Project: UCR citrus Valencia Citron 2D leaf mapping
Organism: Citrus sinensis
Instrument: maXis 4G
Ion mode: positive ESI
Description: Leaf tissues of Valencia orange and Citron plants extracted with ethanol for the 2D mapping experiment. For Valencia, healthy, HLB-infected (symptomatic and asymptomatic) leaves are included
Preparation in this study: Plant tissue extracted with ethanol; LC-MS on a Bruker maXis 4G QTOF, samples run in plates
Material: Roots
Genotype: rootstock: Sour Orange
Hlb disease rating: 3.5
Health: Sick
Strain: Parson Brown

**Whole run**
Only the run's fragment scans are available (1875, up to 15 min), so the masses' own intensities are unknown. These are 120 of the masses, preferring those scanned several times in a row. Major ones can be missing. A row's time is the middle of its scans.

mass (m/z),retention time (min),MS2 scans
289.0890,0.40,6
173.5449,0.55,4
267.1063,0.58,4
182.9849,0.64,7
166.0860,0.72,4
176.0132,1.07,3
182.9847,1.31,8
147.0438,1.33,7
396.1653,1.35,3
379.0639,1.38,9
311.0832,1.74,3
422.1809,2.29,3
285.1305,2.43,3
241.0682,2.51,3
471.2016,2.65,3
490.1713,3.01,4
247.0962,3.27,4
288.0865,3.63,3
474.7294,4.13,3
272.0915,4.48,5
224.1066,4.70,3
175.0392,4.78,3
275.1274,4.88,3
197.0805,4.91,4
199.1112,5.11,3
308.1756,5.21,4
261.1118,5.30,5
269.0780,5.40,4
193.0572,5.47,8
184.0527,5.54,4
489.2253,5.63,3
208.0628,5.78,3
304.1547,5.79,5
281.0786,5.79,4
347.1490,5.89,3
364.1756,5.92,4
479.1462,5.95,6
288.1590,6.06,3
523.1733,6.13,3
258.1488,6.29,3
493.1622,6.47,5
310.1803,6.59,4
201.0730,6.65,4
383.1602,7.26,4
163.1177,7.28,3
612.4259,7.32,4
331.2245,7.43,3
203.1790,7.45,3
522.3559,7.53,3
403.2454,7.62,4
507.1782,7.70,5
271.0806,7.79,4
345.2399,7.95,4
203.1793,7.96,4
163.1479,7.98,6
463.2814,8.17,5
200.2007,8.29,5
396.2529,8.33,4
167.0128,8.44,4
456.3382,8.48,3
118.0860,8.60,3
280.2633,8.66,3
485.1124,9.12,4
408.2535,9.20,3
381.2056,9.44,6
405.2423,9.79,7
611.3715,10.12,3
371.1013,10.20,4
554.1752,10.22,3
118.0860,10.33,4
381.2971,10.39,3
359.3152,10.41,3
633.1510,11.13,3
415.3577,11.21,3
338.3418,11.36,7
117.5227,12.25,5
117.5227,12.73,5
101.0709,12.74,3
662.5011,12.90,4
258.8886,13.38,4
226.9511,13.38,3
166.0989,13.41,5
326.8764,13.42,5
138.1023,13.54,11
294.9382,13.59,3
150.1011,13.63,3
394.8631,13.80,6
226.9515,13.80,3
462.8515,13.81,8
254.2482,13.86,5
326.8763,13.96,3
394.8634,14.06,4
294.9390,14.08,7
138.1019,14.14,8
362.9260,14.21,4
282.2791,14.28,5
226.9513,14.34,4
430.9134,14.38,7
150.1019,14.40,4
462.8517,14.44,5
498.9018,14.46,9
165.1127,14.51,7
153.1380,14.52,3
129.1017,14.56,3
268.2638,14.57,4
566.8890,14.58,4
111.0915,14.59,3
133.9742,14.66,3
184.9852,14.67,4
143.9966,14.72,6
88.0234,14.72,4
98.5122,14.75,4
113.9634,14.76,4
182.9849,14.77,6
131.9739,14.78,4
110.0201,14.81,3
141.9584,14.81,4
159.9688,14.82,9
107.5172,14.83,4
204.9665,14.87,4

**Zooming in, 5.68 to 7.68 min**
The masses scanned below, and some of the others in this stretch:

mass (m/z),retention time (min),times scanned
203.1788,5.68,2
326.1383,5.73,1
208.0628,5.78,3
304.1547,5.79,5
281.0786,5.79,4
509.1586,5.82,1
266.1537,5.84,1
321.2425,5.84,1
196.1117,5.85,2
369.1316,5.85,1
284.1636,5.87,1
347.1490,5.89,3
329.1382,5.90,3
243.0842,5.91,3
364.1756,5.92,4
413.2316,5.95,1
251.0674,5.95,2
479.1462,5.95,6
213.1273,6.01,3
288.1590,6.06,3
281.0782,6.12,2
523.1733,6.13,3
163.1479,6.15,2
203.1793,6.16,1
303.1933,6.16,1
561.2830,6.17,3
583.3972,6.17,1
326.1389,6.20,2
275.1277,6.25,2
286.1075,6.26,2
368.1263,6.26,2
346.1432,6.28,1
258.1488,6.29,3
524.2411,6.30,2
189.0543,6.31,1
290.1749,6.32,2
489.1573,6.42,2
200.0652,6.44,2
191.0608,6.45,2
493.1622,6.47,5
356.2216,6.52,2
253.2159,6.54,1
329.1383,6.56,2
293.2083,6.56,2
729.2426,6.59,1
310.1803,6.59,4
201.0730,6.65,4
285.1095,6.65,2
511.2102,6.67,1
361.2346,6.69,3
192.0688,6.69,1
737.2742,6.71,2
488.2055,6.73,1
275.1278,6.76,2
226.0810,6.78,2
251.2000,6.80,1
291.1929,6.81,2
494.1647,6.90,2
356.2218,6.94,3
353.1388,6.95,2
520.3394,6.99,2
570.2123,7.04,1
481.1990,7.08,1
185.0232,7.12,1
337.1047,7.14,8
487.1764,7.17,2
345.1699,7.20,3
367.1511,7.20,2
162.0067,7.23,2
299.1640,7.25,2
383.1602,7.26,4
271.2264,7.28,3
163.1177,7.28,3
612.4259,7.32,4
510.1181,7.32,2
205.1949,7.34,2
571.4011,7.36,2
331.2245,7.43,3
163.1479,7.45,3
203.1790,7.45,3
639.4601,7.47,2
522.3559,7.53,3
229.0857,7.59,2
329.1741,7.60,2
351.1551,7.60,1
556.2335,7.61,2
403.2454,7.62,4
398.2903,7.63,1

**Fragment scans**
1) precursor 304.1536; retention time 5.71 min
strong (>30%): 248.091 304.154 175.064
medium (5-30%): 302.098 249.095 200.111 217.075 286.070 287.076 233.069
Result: Ion formula probably C17H22NO4+. Estimated probability 0.60.
Possible structures for C17H21NO4 [M+H]+ (probability): Preskimmianine, COc1ccc2c(OC)c(CC=C(C)C)c(=O)[nH]c2c1OC, p=0.16; 4,7,8-trimethoxy-3-(3-methylbut-3-enyl)-1H-quinolin-2-one, C=C(C)CCc1c(OC)c2ccc(OC)c(OC)c2[nH]c1=O, p=0.05; 4,5,8-trimethoxy-3-(3-methylbut-2-enyl)-1H-quinolin-2-one, COc1ccc(OC)c2c(OC)c(CC=C(C)C)c(=O)[nH]c12, p=0.04; not listed, p=0.75
Assigned peaks: 304.154 C17H22NO4+ (precursor); 248.091 C13H14NO4+ (C4H8 lost)

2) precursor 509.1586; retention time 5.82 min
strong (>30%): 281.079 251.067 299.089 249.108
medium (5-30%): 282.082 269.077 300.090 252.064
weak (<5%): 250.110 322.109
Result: C29H26NaO7+; most likely C29H26O7 as [M+Na]+. No structure assigned. A better scan would help confirm this. Estimated probability 0.76.
Assigned peaks: 269.077 C14H14NaO4+; 251.067 C14H12NaO3+

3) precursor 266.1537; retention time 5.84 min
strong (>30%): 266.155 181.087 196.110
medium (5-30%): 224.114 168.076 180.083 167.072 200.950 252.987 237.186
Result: C18H20NO+; most likely C18H19NO as [M+H]+. No structure assigned.

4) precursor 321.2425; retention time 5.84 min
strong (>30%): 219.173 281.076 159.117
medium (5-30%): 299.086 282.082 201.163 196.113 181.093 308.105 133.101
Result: Composition C20H33O3+; not identified further. Estimated probability 0.96.
Assigned peaks: 219.173 C15H23O+; 201.163 C15H21+; 159.117 C12H15+; 133.101 C10H13+

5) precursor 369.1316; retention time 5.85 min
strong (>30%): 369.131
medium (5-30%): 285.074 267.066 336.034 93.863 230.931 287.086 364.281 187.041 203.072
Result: Ion formula probably C19H22NaO6+.

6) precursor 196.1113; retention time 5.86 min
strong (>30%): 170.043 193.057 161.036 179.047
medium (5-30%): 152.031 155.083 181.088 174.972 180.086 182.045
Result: Ion formula probably C14H14N+. Much of the strong signal is not assigned to this ion.

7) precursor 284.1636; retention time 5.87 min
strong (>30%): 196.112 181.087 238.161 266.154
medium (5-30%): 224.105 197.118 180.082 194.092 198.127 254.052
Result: C18H22NO2+; most likely C18H21NO2 as [M+H]+. No structure assigned. Estimated probability 0.83.
Assigned peaks: 266.154 C18H20NO+ (H2O lost); 224.105 C15H14NO+ (C3H8O lost); 198.127 C14H16N+ (C4H6O2 lost); 196.112 C14H14N+ (C4H8O2 lost); 180.082 C13H10N+

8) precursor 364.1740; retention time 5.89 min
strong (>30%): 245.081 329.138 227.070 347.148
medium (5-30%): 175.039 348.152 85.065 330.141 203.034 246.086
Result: [M+NH4]+ of C19H22O6; a weak lead is CC(C)CC(=O)OC1C(O)c2c(ccc3ccc(=O)oc23)OC1(C)C or something close to it. Estimated probability 0.51.
Possible structures for C19H22O6 [M+NH4]+ (probability): CC(C)CC(=O)OC1C(O)c2c(ccc3ccc(=O)oc23)OC1(C)C, p=0.34; CC(C)CC(=O)OC1c2c(ccc3ccc(=O)oc23)OC(C)(C)C1O, p=0.08; CCC(C)C(=O)OC1C(O)c2c(ccc3ccc(=O)oc23)OC1(C)C, p=0.06; CCC(C)C(=O)OC1c2c(ccc3ccc(=O)oc23)OC(C)(C)C1O, p=0.03; not listed, p=0.49
Assigned peaks: 347.148 C19H23O6+ (NH3 lost); 329.138 C19H21O5+ (H2O + NH3 lost); 245.081 C14H13O4+; 203.034 C11H7O4+; 175.039 C10H7O3+; 85.065 C5H9O+

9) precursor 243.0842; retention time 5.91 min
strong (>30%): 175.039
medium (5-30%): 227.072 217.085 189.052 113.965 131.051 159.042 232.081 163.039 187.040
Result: Likely calcium adduct ion: CaC9H19N2OS+. Estimated probability 0.59.

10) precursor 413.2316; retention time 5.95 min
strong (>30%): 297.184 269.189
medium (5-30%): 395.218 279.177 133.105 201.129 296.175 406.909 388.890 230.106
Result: Composition C25H33O5+; not identified further. Estimated probability 0.92.
Assigned peaks: 395.218 C25H31O4+ (H2O lost); 297.184 C20H25O2+; 269.189 C19H25O+; 201.129 C14H17O+

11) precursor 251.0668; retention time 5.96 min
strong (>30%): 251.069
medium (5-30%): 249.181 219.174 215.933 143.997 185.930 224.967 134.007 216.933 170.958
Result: Composition C14H12NaO3+; not identified further. Another ion of the same compound would help confirm this.

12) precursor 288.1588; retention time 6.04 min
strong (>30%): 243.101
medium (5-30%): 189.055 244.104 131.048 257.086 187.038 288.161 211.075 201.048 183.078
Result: Ion formula probably C17H22NO3+. Estimated probability 0.81.
Assigned peaks: 288.161 C17H22NO3+ (precursor); 243.101 C15H15O3+ (C2H7N lost); 211.075 C14H11O2+; 189.055 C11H9O3+ (C6H13N lost); 187.038 C11H7O3+; 131.048 C9H7O+

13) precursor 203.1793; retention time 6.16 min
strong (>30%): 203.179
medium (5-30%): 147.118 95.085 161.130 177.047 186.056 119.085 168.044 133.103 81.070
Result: Composition C15H23+; not identified further.

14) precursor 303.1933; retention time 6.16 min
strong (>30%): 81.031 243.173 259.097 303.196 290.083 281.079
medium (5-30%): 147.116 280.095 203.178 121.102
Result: Ion formula probably C17H28NaO3+. A better scan would help confirm this. Estimated probability 0.88.
Possible structures for C17H28O3 [M+Na]+ (probability): 10-O-Acetylisocalamendiol, C=C1CCC2C(C)(OC(C)=O)CCC(C(C)C)C2(O)C1, p=0.11; Junceol A, CC(=O)OC(C)(C)C1C=C2C(C)CCC(O)C2(C)CC1, p=0.06; [(6Z)-3,7,11-trimethyl-10-oxododeca-1,6-dien-3-yl] acetate, C=CC(C)(CCC=C(C)CCC(=O)C(C)C)OC(C)=O, p=0.03; not listed, p=0.80
Assigned peaks: 303.196 C17H28NaO3+ (precursor); 147.116 C11H15+; 121.102 C9H13+; 81.031 C3H6NaO+

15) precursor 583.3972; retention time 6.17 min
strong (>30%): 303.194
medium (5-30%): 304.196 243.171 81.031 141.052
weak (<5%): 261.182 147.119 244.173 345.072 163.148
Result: Composition C34H56NaO6+; not identified further. Estimated probability 0.97.
Assigned peaks: 261.182 C15H26NaO2+; 243.171 C15H24NaO+; 141.052 C5H10NaO3+; 81.031 C3H6NaO+

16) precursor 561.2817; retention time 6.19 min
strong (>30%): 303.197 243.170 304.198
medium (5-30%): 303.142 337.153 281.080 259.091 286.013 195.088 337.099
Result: No confident formula. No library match.

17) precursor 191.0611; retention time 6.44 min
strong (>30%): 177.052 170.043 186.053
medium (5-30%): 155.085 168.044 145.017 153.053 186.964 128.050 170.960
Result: Precursor loses HCl to 155.085. No confident formula. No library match.

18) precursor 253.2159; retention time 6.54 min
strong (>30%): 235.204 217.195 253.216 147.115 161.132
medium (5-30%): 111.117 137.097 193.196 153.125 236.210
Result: Composition C16H29O2+; not identified further. Estimated probability 0.99.
Assigned peaks: 253.216 C16H29O2+ (precursor); 235.204 C16H27O+ (H2O lost); 217.195 C16H25+ (2 H2O lost); 193.196 C14H25+ (C2H4O2 lost); 137.097 C9H13O+; 111.117 C8H15+

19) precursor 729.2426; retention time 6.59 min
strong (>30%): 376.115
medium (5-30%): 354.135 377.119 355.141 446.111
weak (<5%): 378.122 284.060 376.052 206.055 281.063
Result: Composition C40H38N2NaO10+; not identified further. Estimated probability 0.92.

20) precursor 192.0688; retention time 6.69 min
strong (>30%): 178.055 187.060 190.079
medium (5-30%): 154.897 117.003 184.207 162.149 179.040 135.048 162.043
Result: No confident formula. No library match.

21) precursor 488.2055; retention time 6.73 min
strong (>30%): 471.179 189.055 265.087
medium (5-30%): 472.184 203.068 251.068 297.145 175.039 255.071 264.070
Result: C29H30NO6+; most likely C29H26O6 as [M+NH4]+. No structure assigned. Estimated probability 0.95.
Assigned peaks: 471.179 C29H27O6+ (NH3 lost); 265.087 C17H13O3+; 251.068 C16H11O3+; 203.068 C12H11O3+; 189.055 C11H9O3+; 175.039 C10H7O3+

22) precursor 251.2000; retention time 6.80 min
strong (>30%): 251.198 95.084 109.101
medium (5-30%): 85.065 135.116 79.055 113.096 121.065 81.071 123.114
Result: Composition C16H27O2+; not identified further. Estimated probability 0.92.
Assigned peaks: 251.198 C16H27O2+ (precursor); 135.116 C10H15+; 121.065 C8H9O+; 113.096 C7H13O+; 109.101 C8H13+; 95.084 C7H11+; 85.065 C5H9O+; 81.071 C6H9+; 79.055 C6H7+

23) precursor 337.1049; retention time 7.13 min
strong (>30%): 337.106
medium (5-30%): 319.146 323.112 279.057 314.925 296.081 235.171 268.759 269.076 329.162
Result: Ion formula probably C18H18NaO5+. Another ion of the same compound would help confirm this.

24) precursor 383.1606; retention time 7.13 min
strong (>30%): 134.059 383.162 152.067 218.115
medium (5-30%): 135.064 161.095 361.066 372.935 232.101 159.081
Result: C21H23N2O5+; most likely C21H22N2O5 as [M+H]+. No structure assigned. A better scan would help confirm this. Estimated probability 0.71.
Assigned peaks: 383.162 C21H23N2O5+ (precursor); 161.095 C11H13O+; 159.081 C11H11O+; 134.059 C8H8NO+

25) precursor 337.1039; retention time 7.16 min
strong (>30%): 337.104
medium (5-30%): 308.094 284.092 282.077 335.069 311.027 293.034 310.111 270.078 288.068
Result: Ion formula probably C18H18NaO5+. Another ion of the same compound would help confirm this. Much of the strong signal is not assigned to this ion.

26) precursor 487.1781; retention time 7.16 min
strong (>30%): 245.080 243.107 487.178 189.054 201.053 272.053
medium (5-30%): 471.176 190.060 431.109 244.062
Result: Ion formula probably C29H27O7+. A better scan would help confirm this.

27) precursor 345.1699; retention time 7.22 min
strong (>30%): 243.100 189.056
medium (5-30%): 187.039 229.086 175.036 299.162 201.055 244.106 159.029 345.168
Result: C20H25O5+; most likely C20H24O5 as [M+H]+. No structure assigned. Estimated probability 0.86.
Assigned peaks: 345.168 C20H25O5+ (precursor); 299.162 C19H23O3+ (CH2O2 lost); 243.100 C15H15O3+; 229.086 C14H13O3+; 201.055 C12H9O3+; 187.039 C11H7O3+; 159.029 C6H7O5+

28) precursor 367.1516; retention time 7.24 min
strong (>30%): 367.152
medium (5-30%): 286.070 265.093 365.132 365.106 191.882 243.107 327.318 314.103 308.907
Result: Comes out with scan 27, and the two masses fit one molecule, C20H24O5, as [M+H]+ there and [M+Na]+ here. That would make the ion C20H24NaO5+.

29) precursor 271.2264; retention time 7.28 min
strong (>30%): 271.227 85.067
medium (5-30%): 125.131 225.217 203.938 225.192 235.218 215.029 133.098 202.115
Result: Composition C16H31O3+; not identified further. A better scan would help confirm this. Much of the strong signal is not assigned to this ion.

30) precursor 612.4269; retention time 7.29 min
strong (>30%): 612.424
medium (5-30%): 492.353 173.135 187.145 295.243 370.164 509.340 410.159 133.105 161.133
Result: Ion formula probably C37H58NO6+. A better scan would help confirm this.

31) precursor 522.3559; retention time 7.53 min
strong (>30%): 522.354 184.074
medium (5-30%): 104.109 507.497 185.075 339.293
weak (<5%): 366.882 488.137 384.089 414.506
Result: Composition C26H53NO7P+; not identified further. Estimated probability 0.99.
Assigned peaks: 522.354 C26H53NO7P+ (precursor); 184.074 C5H15NO4P+

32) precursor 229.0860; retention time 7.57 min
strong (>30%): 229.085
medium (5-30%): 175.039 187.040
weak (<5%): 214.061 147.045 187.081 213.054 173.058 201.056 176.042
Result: C14H13O3+; most likely C14H12O3 as [M+H]+. No structure assigned. Estimated probability 0.94.
Possible structures for C14H12O3 [M+H]+ (probability): Seselin, CC1(C)C=Cc2c(ccc3ccc(=O)oc23)O1, p=0.19; Xanthyletin, CC1(C)C=Cc2cc3ccc(=O)oc3cc2O1, p=0.11; not listed, p=0.70
Assigned peaks: 229.085 C14H13O3+ (precursor); 213.054 C13H9O3+ (CH4 lost); 187.040 C11H7O3+ (C3H6 lost); 175.039 C10H7O3+ (C4H6 lost); 173.058 C11H9O2+ (C3H4O lost)

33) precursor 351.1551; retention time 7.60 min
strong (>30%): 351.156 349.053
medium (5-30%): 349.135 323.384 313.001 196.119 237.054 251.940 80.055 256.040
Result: Composition C20H24NaO4+; not identified further. Another ion of the same compound would help confirm this.

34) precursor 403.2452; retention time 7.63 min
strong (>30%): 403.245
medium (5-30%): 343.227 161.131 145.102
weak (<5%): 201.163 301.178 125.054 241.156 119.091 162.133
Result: C22H36NaO5+; most likely C22H36O5 as [M+Na]+. No structure assigned. Estimated probability 0.92.
Assigned peaks: 403.245 C22H36NaO5+ (precursor); 241.156 C15H22NaO+; 145.102 C11H13+

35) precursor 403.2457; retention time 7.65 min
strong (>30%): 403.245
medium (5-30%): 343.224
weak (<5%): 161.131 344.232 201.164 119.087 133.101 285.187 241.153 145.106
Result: C22H36NaO5+; most likely C22H36O5 as [M+Na]+. No structure assigned. Estimated probability 0.93. Likely class: Prenol lipids.
Assigned peaks: 403.245 C22H36NaO5+ (precursor); 343.224 C20H32NaO3+ (C2H4O2 lost); 285.187 C19H25O2+; 201.164 C15H21+; 133.101 C10H13+; 119.087 C9H11+

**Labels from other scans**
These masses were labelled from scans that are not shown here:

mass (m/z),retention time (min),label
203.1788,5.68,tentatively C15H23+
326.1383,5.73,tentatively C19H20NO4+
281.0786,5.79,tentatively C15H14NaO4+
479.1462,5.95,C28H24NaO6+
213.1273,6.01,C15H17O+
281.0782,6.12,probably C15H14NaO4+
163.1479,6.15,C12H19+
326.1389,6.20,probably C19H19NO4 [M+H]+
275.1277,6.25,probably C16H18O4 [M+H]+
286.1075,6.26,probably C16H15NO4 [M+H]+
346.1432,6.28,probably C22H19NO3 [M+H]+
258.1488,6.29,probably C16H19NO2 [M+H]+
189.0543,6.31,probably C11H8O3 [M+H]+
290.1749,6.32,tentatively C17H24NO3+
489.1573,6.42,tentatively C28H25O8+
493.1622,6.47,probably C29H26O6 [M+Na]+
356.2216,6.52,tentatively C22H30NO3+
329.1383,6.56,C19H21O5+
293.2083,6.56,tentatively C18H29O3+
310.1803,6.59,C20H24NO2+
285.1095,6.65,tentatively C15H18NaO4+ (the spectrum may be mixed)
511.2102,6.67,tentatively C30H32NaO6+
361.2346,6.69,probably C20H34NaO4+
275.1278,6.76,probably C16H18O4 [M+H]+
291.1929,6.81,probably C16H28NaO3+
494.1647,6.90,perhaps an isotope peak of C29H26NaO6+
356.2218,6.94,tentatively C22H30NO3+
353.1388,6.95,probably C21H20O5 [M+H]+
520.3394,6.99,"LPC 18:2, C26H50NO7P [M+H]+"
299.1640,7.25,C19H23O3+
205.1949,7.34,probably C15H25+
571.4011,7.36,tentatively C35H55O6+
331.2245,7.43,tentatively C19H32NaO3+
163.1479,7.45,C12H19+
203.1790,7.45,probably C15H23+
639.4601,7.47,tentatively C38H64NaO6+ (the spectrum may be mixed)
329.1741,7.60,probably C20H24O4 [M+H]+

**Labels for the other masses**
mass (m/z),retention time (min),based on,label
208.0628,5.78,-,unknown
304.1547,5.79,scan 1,tentatively C17H22NO4+
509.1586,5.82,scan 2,probably C29H26O7 [M+Na]+
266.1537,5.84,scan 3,probably C18H19NO [M+H]+
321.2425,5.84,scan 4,C20H33O3+
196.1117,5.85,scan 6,tentatively C14H14N+ (the spectrum may be mixed)
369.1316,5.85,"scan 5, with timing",probably [M+Na]+ of the molecule that gives 364.1756 (C19H22O6)
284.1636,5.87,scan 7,probably C18H21NO2 [M+H]+
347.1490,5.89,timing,probably [M+H]+ of the molecule that gives 364.1756 (C19H22O6)
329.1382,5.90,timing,probably [M+H-H2O]+ of the molecule that gives 364.1756 (C19H22O6)
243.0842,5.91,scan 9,probably a calcium adduct ion
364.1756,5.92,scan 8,"tentatively CC(C)CC(=O)OC1C(O)c2c(ccc3ccc(=O)oc23)OC1(C)C or an isomer, C19H22O6 [M+NH4]+"
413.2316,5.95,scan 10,C25H33O5+
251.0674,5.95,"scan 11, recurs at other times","probably C14H12NaO3+ (perhaps background, or a peak's tail)"
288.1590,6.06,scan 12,tentatively C17H22NO3+
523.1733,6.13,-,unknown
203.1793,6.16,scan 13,probably C15H23+
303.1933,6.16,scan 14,tentatively C17H28NaO3+
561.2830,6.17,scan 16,unknown
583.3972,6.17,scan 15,C34H56NaO6+
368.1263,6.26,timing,probably [M+Na]+ of the molecule that gives 346.1432 (C22H19NO3)
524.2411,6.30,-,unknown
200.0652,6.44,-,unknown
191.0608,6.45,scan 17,unknown
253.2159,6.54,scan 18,C16H29O2+
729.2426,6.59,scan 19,C40H38N2NaO10+
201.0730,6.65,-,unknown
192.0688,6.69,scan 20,unknown
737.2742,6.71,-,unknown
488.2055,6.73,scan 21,probably C29H26O6 [M+NH4]+
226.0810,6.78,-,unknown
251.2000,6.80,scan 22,C16H27O2+
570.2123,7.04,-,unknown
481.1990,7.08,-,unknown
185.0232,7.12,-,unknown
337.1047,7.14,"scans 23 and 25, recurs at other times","tentatively C18H18NaO5+ (perhaps background, or a peak's tail)"
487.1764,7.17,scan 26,tentatively C29H27O7+
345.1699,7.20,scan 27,probably C20H24O5 [M+H]+
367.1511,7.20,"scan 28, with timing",probably [M+Na]+ of the molecule that gives 345.1699 (C20H24O5)
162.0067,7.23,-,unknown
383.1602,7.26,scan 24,probably C21H22N2O5 [M+H]+
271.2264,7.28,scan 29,probably C16H31O3+ (the spectrum may be mixed)
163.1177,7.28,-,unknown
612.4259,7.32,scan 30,tentatively C37H58NO6+
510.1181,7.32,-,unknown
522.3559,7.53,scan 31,C26H53NO7P+
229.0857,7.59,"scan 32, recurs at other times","probably C14H12O3 [M+H]+ (perhaps background, or a peak's tail)"
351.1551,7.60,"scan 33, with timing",probably [M+Na]+ of the molecule that gives 329.1741 (C20H24O4)
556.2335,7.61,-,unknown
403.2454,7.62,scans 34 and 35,probably C22H36O5 [M+Na]+
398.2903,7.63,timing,probably [M+NH4]+ of the molecule that gives 403.2454 (C22H36O5)

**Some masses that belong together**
- At 5.92 min, 4 masses probably come from one molecule, tentatively CC(C)CC(=O)OC1C(O)c2c(ccc3ccc(=O)oc23)OC1(C)C or an isomer (C19H22O6): 364.1756 [M+NH4]+, 347.1490 [M+H]+, 369.1316 [M+Na]+ and 329.1382 [M+H-H2O]+.
- At 6.28 min, 2 masses probably come from one molecule, C22H19NO3: 346.1432 [M+H]+ and 368.1263 [M+Na]+.
- At 7.20 min, 2 masses probably come from one molecule, C20H24O5: 345.1699 [M+H]+ and 367.1511 [M+Na]+.
- At 7.60 min, 2 masses probably come from one molecule, C20H24O4: 329.1741 [M+H]+ and 351.1551 [M+Na]+.
- At 7.62 min, 2 masses probably come from one molecule, C22H36O5: 403.2454 [M+Na]+ and 398.2903 [M+NH4]+.